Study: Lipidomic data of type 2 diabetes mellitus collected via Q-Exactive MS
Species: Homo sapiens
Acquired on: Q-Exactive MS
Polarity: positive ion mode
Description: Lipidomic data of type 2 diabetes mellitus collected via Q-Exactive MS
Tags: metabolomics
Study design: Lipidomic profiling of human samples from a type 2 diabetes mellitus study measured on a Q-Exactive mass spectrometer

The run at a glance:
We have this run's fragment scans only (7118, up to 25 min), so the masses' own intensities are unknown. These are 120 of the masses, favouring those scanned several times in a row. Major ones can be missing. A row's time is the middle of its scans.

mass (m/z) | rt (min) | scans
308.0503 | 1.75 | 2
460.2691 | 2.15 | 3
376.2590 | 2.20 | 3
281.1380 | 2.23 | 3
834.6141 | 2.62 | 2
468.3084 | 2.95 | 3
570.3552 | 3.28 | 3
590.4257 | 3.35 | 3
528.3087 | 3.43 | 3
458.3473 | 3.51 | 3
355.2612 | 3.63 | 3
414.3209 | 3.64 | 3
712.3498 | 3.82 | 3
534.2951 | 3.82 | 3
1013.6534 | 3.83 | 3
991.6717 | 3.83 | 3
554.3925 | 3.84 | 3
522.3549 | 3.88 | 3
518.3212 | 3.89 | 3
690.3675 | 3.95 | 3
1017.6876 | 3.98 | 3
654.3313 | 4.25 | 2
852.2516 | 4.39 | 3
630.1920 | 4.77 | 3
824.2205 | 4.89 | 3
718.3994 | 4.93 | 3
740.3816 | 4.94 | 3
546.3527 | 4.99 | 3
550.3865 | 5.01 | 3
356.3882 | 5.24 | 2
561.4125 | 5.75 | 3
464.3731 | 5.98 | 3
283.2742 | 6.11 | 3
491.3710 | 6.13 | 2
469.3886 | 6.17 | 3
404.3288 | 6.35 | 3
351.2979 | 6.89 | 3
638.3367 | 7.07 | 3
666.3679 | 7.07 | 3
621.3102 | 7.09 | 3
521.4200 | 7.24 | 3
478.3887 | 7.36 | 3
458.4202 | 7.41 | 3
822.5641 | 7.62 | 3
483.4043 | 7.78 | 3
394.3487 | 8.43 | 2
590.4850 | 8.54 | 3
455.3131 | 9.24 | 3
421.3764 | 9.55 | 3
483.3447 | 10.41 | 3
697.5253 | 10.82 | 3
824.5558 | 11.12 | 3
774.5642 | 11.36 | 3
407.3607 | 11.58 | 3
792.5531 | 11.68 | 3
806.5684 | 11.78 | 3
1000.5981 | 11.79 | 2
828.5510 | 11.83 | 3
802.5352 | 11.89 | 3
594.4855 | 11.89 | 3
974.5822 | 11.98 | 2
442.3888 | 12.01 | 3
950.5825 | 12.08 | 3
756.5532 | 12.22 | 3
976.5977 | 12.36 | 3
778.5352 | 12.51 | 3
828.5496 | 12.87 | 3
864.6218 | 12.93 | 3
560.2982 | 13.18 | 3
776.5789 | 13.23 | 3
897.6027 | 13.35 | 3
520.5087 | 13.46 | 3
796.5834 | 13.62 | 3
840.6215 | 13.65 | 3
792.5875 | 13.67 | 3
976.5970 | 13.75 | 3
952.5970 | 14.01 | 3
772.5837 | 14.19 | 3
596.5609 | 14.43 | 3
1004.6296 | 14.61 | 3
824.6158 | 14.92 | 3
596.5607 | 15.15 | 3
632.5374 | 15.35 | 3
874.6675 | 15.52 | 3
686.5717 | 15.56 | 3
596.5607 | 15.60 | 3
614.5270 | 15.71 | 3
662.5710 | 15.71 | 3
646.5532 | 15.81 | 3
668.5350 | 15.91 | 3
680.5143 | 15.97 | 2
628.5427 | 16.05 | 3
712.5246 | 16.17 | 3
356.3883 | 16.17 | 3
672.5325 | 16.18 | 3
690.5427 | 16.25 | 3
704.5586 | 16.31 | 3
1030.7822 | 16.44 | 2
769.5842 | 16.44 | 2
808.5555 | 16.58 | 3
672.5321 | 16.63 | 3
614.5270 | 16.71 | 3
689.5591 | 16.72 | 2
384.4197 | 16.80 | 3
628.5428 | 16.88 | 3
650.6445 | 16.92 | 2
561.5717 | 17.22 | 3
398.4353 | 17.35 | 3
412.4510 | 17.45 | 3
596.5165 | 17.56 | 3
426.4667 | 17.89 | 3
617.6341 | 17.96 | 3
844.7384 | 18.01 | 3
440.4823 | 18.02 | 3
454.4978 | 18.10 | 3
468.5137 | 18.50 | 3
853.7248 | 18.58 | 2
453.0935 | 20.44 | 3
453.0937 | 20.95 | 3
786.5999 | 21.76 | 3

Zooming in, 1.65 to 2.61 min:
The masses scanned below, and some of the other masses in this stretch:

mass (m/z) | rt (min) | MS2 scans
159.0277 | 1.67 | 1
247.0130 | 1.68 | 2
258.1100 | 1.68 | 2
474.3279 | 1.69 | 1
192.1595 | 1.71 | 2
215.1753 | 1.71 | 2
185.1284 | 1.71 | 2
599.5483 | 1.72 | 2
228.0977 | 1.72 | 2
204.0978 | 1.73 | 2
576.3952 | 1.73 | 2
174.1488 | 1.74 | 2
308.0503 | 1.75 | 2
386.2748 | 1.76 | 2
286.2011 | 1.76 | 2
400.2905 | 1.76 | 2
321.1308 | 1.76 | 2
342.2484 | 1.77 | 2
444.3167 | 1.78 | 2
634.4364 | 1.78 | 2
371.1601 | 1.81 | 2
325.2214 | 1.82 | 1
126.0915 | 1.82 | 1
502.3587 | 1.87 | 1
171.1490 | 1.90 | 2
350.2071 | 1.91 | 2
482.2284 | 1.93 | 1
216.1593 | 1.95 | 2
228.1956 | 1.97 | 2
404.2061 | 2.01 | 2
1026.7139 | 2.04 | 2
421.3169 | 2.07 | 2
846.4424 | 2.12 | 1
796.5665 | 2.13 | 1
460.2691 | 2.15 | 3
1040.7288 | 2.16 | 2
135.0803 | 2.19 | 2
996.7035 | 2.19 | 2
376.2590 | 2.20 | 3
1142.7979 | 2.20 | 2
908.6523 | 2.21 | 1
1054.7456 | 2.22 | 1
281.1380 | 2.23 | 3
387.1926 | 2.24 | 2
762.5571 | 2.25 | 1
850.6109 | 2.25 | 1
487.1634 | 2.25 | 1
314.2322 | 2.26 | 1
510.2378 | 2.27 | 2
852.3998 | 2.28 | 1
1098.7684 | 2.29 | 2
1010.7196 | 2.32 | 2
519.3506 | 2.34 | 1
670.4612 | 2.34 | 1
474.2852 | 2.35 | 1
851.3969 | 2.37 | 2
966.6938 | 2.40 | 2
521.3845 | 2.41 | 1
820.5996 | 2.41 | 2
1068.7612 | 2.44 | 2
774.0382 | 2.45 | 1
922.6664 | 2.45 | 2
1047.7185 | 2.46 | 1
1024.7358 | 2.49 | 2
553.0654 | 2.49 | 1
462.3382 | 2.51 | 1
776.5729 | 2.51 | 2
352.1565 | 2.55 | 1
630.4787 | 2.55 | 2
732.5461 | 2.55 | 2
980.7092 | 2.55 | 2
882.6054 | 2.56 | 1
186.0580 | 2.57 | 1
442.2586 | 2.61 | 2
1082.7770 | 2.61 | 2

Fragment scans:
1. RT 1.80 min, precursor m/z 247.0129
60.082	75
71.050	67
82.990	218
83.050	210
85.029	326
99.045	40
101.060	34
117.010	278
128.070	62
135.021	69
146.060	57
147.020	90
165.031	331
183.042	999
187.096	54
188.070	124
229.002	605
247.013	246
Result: Neutral losses: H2O to 229.002. Fragments: 229.002 C5H11O6P2+, 165.031 C5H10O4P+, 147.020 C5H8O3P+, 85.029 C4H5O2+, 83.050 C5H7O+, 82.990 H4O3P+. Ion C5H13O7P2+, likely [M+H]+ of C5H12O7P2; structure open. Estimated probability 0.88.

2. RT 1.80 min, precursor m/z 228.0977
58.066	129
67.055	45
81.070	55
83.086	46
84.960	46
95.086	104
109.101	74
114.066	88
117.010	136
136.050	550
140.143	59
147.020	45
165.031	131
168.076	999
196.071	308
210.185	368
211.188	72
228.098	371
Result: Neutral losses: CH4O to 196.071, C2H4O2 to 168.076. Peaks explained: 168.076 C7H10N3O2+, 136.050 C6H6N3O+. Ion C9H14N3O4+, likely [M+H]+ of C9H13N3O4; structure open. Estimated probability 0.78.
Chance of each structure for C9H13N3O4 [M+H]+: COCC(=O)NC(Cc1cnc[nH]1)C(=O)O: 0.12; COC(=O)NC(Cc1cnc[nH]1)C(=O)OC (in silico): 0.10; COCc1[nH][nH]c(=O)c1C=NCC(=O)OC: 0.07; something else: 0.71

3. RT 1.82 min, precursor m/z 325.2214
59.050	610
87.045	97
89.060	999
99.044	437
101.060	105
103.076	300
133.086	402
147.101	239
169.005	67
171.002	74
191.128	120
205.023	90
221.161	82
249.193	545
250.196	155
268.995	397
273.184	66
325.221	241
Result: Ion formula probably C15H33O7+. This ion alone may not settle the call. Estimated probability 0.81.

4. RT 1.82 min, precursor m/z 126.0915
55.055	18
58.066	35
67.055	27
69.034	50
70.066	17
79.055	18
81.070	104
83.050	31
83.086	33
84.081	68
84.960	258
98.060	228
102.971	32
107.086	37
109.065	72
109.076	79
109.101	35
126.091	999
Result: Neutral losses: NH3 to 109.065, C2H4 to 98.060, C2H2O to 84.081, CH3NO to 81.070. Fragment formulas: 109.065 C7H9O+, 98.060 C5H8NO+, 84.081 C5H10N+, 81.070 C6H9+, 69.034 C4H5O+, 58.066 C3H8N+. Ion formula C7H12NO+; adduct and structure open. May be an in-source fragment. Estimated probability 0.94.

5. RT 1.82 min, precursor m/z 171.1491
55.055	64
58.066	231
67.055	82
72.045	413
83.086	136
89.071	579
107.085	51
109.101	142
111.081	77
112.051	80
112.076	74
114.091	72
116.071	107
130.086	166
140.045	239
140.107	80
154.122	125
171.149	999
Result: Neutral losses: NH3 to 154.122, CH5N to 140.107, C3H9N to 112.076. Assigned product ions: 89.071 C3H9N2O+, 72.045 C3H6NO+. Ion C9H19N2O+, likely [M+H]+ of C9H18N2O; structure open. Estimated probability 0.82.
Chance of each structure for C9H18N2O [M+H]+: 6-amino-N-cyclopropylhexanamide, NCCCCCC(=O)NC1CC1: 0.07; 3-Cyclohexyl-1,1-dimethylurea, CN(C)C(=O)NC1CCCCC1: 0.05; something else: 0.88

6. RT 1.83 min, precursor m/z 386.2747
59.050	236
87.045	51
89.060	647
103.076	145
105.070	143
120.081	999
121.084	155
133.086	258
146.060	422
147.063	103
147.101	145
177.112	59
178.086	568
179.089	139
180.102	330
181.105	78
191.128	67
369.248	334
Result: Ion formula C17H40NO8+; adduct and structure open. Estimated probability 0.95. Class: Organooxygen compounds. This scan alone may not settle the call.

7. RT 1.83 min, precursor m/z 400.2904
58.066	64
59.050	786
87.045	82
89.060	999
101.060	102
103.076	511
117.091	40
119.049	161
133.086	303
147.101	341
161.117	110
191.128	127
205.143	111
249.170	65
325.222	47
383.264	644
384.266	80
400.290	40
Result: Peaks explained: 89.060 C4H9O2+, 59.050 C3H7O+. Ion C18H42NO8+, likely [M+NH4]+ of C18H38O8; structure open. Estimated probability 0.81. Class: Organooxygen compounds.

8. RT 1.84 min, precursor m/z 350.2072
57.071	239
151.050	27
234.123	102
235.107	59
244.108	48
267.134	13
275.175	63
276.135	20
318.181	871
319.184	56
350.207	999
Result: Ion C18H28N3O4+, likely [M+H]+ of C18H27N3O4; structure open.

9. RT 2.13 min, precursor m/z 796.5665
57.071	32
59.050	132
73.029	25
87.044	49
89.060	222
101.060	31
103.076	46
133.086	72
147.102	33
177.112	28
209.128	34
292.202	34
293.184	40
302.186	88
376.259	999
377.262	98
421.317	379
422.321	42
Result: Fragments with one fitting formula: 133.086 C6H13O3+, 89.060 C4H9O2+. Commonly read as 89.060 (polyethylene glycol unit), though other structures fit. No formula scored well. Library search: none.

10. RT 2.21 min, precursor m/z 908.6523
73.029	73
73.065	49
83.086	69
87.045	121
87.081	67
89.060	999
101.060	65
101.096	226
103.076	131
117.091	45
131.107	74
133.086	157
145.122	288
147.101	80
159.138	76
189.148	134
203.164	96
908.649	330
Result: Fragments with one fitting formula: 133.086 C6H13O3+, 103.076 C5H11O2+, 101.096 C6H13O+, 89.060 C4H9O2+, 87.045 C4H7O2+. Commonly read as 133.086 (polyethylene glycol unit), 89.060 (polyethylene glycol unit), though other structures fit. No formula scored well. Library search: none.

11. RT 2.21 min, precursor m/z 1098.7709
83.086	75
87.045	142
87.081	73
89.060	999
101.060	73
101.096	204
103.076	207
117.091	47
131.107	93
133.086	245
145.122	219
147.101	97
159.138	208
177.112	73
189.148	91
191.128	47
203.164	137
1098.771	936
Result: Peaks explained: 133.086 C6H13O3+, 89.060 C4H9O2+. Ion formula probably C53H112NO21+. Estimated probability 0.56.

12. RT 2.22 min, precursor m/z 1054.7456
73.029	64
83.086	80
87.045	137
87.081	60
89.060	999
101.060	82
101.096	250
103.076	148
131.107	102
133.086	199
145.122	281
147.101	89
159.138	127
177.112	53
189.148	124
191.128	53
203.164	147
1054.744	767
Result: Fragments with one fitting formula: 145.122 C8H17O2+, 133.086 C6H13O3+, 103.076 C5H11O2+, 101.096 C6H13O+, 89.060 C4H9O2+. Commonly read as 133.086 (polyethylene glycol unit), 89.060 (polyethylene glycol unit), though other structures fit. No formula scored well. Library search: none.

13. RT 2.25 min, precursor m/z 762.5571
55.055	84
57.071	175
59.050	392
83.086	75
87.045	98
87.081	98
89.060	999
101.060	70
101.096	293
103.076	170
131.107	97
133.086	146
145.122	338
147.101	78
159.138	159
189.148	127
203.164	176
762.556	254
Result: Ion formula probably C37H80NO14+. Estimated probability 0.84. Class: Organooxygen compounds.

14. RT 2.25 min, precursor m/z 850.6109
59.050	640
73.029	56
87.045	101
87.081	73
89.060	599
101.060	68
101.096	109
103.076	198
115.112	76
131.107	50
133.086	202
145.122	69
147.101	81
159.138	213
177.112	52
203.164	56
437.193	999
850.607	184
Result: Peaks explained: 89.060 C4H9O2+, 59.050 C3H7O+. Ion formula probably C41H88NO16+. Estimated probability 0.58.

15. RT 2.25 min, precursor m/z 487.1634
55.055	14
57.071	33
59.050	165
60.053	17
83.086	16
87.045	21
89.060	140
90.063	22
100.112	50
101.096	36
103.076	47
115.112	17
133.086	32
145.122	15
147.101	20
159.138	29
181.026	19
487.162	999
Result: Fragments with one fitting formula: 159.138 C9H19O2+, 103.076 C5H11O2+, 101.096 C6H13O+, 100.112 C6H14N+, 89.060 C4H9O2+. Commonly read as 89.060 (polyethylene glycol unit), though other structures fit. No formula scored well. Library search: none.

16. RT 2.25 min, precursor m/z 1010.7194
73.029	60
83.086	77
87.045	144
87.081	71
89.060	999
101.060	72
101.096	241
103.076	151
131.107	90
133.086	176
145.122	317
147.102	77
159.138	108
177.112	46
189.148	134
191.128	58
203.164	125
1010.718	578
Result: Fragments with one fitting formula: 133.086 C6H13O3+, 103.076 C5H11O2+, 101.096 C6H13O+, 89.060 C4H9O2+, 87.045 C4H7O2+. Commonly read as 133.086 (polyethylene glycol unit), 89.060 (polyethylene glycol unit), though other structures fit. No formula scored well. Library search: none.

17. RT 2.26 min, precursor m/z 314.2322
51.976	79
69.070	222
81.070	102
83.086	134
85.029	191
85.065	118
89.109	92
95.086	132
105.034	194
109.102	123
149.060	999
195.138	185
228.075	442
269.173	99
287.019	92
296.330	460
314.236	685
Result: Ion formula probably C17H32NO4+. This scan alone may not settle the call. Estimated probability 0.73.

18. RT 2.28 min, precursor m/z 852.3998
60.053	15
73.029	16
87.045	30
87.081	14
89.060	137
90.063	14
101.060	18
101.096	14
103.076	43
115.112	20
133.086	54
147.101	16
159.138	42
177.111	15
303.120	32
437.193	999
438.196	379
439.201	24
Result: Fragments with one fitting formula: 133.086 C6H13O3+, 89.060 C4H9O2+. No formula scored well. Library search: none.

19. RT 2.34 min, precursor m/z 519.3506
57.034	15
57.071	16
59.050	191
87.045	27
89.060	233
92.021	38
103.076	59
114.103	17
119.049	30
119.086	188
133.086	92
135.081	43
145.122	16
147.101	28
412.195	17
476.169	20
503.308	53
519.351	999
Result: Fragments with one fitting formula: 135.081 C9H11O+, 133.086 C6H13O3+, 119.086 C9H11+, 103.076 C5H11O2+, 89.060 C4H9O2+. Commonly read as 133.086 (polyethylene glycol unit), 89.060 (polyethylene glycol unit), though other structures fit. No formula scored well. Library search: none.

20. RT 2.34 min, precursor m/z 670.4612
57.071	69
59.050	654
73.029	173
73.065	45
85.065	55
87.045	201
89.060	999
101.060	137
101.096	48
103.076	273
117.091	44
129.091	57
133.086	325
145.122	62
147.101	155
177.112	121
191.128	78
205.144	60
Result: Fragments with one fitting formula: 133.086 C6H13O3+, 103.076 C5H11O2+, 89.060 C4H9O2+, 87.045 C4H7O2+, 73.029 C3H5O2+. Commonly read as 133.086 (polyethylene glycol unit), 89.060 (polyethylene glycol unit), though other structures fit. No formula scored well. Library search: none.

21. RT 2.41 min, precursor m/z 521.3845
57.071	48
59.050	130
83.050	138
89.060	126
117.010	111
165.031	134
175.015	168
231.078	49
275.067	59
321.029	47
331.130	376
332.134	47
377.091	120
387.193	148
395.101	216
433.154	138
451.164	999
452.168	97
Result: Fragments with one fitting formula: 89.060 C4H9O2+, 83.050 C5H7O+. No formula scored well. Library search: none.

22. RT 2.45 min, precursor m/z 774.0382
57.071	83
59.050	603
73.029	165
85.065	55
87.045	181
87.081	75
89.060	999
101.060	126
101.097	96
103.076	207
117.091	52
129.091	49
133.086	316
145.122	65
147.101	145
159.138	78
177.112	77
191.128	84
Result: Fragments with one fitting formula: 133.086 C6H13O3+, 103.076 C5H11O2+, 89.060 C4H9O2+, 87.045 C4H7O2+, 73.029 C3H5O2+. Commonly read as 133.086 (polyethylene glycol unit), 89.060 (polyethylene glycol unit), though other structures fit. No formula scored well. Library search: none.

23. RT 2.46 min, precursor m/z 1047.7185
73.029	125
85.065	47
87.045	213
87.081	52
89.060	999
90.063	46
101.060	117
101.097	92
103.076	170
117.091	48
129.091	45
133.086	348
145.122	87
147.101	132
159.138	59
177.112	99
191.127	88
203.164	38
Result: Fragments with one fitting formula: 133.086 C6H13O3+, 103.076 C5H11O2+, 89.060 C4H9O2+, 87.045 C4H7O2+, 73.029 C3H5O2+. Commonly read as 133.086 (polyethylene glycol unit), 89.060 (polyethylene glycol unit), though other structures fit. No formula scored well. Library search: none.

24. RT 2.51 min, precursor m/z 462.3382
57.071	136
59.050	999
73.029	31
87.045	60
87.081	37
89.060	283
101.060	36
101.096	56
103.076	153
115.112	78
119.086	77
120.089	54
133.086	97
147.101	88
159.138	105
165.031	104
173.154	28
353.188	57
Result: Fragments with one fitting formula: 159.138 C9H19O2+, 133.086 C6H13O3+, 115.112 C7H15O+, 103.076 C5H11O2+, 89.060 C4H9O2+. Commonly read as 89.060 (polyethylene glycol unit), though other structures fit. No formula scored well. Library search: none.

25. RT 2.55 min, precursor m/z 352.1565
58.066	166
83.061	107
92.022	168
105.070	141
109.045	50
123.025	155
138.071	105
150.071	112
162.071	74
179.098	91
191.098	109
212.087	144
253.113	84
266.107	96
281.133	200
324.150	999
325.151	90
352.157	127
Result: Fragments with one fitting formula: 105.070 C8H9+, 83.061 C4H7N2+. No formula scored well. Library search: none.

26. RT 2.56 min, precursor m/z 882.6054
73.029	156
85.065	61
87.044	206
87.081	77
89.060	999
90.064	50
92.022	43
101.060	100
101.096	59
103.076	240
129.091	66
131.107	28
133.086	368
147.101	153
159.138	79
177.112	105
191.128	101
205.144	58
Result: Fragments with one fitting formula: 133.086 C6H13O3+, 103.076 C5H11O2+, 89.060 C4H9O2+, 87.044 C4H7O2+, 73.029 C3H5O2+. Commonly read as 133.086 (polyethylene glycol unit), 89.060 (polyethylene glycol unit), though other structures fit. No formula scored well. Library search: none.

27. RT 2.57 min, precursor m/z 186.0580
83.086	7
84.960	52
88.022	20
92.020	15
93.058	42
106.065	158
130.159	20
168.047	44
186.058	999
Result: Neutral losses: H2O to 168.047. Peaks explained: 168.047 C8H10NOS+, 106.065 C7H8N+, 88.022 C3H6NS+. Ion formula probably C8H12NO2S+. Estimated probability 0.62.

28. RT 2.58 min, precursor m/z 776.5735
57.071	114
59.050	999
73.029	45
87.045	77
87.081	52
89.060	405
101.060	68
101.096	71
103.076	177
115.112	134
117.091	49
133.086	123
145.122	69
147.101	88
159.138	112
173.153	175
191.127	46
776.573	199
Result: Assigned product ions: 89.060 C4H9O2+, 59.050 C3H7O+. Ion C38H82NO14+, likely [M+NH4]+ of C38H78O14; structure open. Estimated probability 0.78.

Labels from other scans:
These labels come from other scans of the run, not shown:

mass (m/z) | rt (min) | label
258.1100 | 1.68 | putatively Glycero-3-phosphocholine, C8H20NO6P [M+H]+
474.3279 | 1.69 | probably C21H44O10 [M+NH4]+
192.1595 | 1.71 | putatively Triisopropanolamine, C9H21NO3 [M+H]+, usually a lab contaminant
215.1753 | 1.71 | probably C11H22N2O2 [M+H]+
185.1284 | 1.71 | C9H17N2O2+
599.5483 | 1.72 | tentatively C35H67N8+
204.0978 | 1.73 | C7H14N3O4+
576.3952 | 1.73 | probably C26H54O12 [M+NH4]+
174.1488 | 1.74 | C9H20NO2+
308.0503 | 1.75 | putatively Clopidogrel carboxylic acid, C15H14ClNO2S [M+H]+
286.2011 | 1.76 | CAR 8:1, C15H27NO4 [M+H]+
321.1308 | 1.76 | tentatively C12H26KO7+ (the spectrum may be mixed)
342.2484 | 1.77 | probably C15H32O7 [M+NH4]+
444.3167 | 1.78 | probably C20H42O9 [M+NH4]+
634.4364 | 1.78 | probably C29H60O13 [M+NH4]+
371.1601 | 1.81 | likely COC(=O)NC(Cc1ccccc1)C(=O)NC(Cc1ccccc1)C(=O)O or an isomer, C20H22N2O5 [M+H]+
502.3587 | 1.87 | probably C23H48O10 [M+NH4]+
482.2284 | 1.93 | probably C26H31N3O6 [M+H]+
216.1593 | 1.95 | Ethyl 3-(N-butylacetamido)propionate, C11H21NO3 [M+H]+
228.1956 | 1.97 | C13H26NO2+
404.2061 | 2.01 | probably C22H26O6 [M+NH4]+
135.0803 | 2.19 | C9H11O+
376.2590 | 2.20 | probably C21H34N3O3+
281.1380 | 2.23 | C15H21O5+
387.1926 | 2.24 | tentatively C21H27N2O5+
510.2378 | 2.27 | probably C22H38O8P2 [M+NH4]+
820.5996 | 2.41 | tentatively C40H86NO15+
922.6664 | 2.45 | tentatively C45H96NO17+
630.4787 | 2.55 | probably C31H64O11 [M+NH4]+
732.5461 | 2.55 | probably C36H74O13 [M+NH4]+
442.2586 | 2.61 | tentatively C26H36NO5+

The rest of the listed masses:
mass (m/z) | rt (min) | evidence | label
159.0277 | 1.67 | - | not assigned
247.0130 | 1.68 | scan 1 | probably C5H12O7P2 [M+H]+
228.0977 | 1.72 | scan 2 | probably C9H13N3O4 [M+H]+
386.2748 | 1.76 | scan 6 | probably C17H40NO8+
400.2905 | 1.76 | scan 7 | probably C18H38O8 [M+NH4]+
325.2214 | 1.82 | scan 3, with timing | probably [M+H]+ of the molecule that gives 342.2484 (C15H32O7)
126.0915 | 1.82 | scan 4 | C7H12NO+
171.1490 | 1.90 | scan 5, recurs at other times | probably C9H18N2O [M+H]+ (perhaps background, or a peak's tail)
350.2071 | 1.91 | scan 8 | probably C18H27N3O4 [M+H]+
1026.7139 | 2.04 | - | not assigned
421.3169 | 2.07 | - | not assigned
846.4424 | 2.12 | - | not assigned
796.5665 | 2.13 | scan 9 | not assigned
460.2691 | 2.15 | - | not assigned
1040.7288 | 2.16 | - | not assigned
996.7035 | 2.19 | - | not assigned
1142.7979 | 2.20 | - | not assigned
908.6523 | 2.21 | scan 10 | not assigned
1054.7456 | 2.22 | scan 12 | not assigned
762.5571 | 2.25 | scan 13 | tentatively C37H80NO14+
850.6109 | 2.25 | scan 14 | tentatively C41H88NO16+
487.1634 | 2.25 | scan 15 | not assigned
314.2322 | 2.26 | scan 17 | tentatively C17H32NO4+
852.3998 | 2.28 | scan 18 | not assigned
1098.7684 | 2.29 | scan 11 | tentatively C53H112NO21+
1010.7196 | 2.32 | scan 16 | not assigned
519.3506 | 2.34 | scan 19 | not assigned
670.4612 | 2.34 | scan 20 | not assigned
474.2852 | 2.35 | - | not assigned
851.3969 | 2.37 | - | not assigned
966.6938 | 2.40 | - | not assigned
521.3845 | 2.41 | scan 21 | not assigned
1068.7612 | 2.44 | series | likely an ethoxylated polymer, in a series 44.026 Da apart in neutral mass
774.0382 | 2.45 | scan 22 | not assigned
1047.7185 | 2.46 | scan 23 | not assigned
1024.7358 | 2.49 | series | likely an ethoxylated polymer, in a series 44.026 Da apart in neutral mass
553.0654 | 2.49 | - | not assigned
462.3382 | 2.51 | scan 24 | not assigned
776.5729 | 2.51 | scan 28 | probably C38H78O14 [M+NH4]+
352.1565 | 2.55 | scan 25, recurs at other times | not assigned (perhaps background, or a peak's tail)
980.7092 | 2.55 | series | likely an ethoxylated polymer, in a series 44.026 Da apart in neutral mass
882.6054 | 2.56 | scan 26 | not assigned
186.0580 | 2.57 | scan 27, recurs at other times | tentatively C8H12NO2S+ (perhaps background, or a peak's tail)
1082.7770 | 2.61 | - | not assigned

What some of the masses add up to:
- At 1.77 min, 2 masses probably come from one molecule, C15H32O7: 342.2484 [M+NH4]+ and 325.2214 [M+H]+.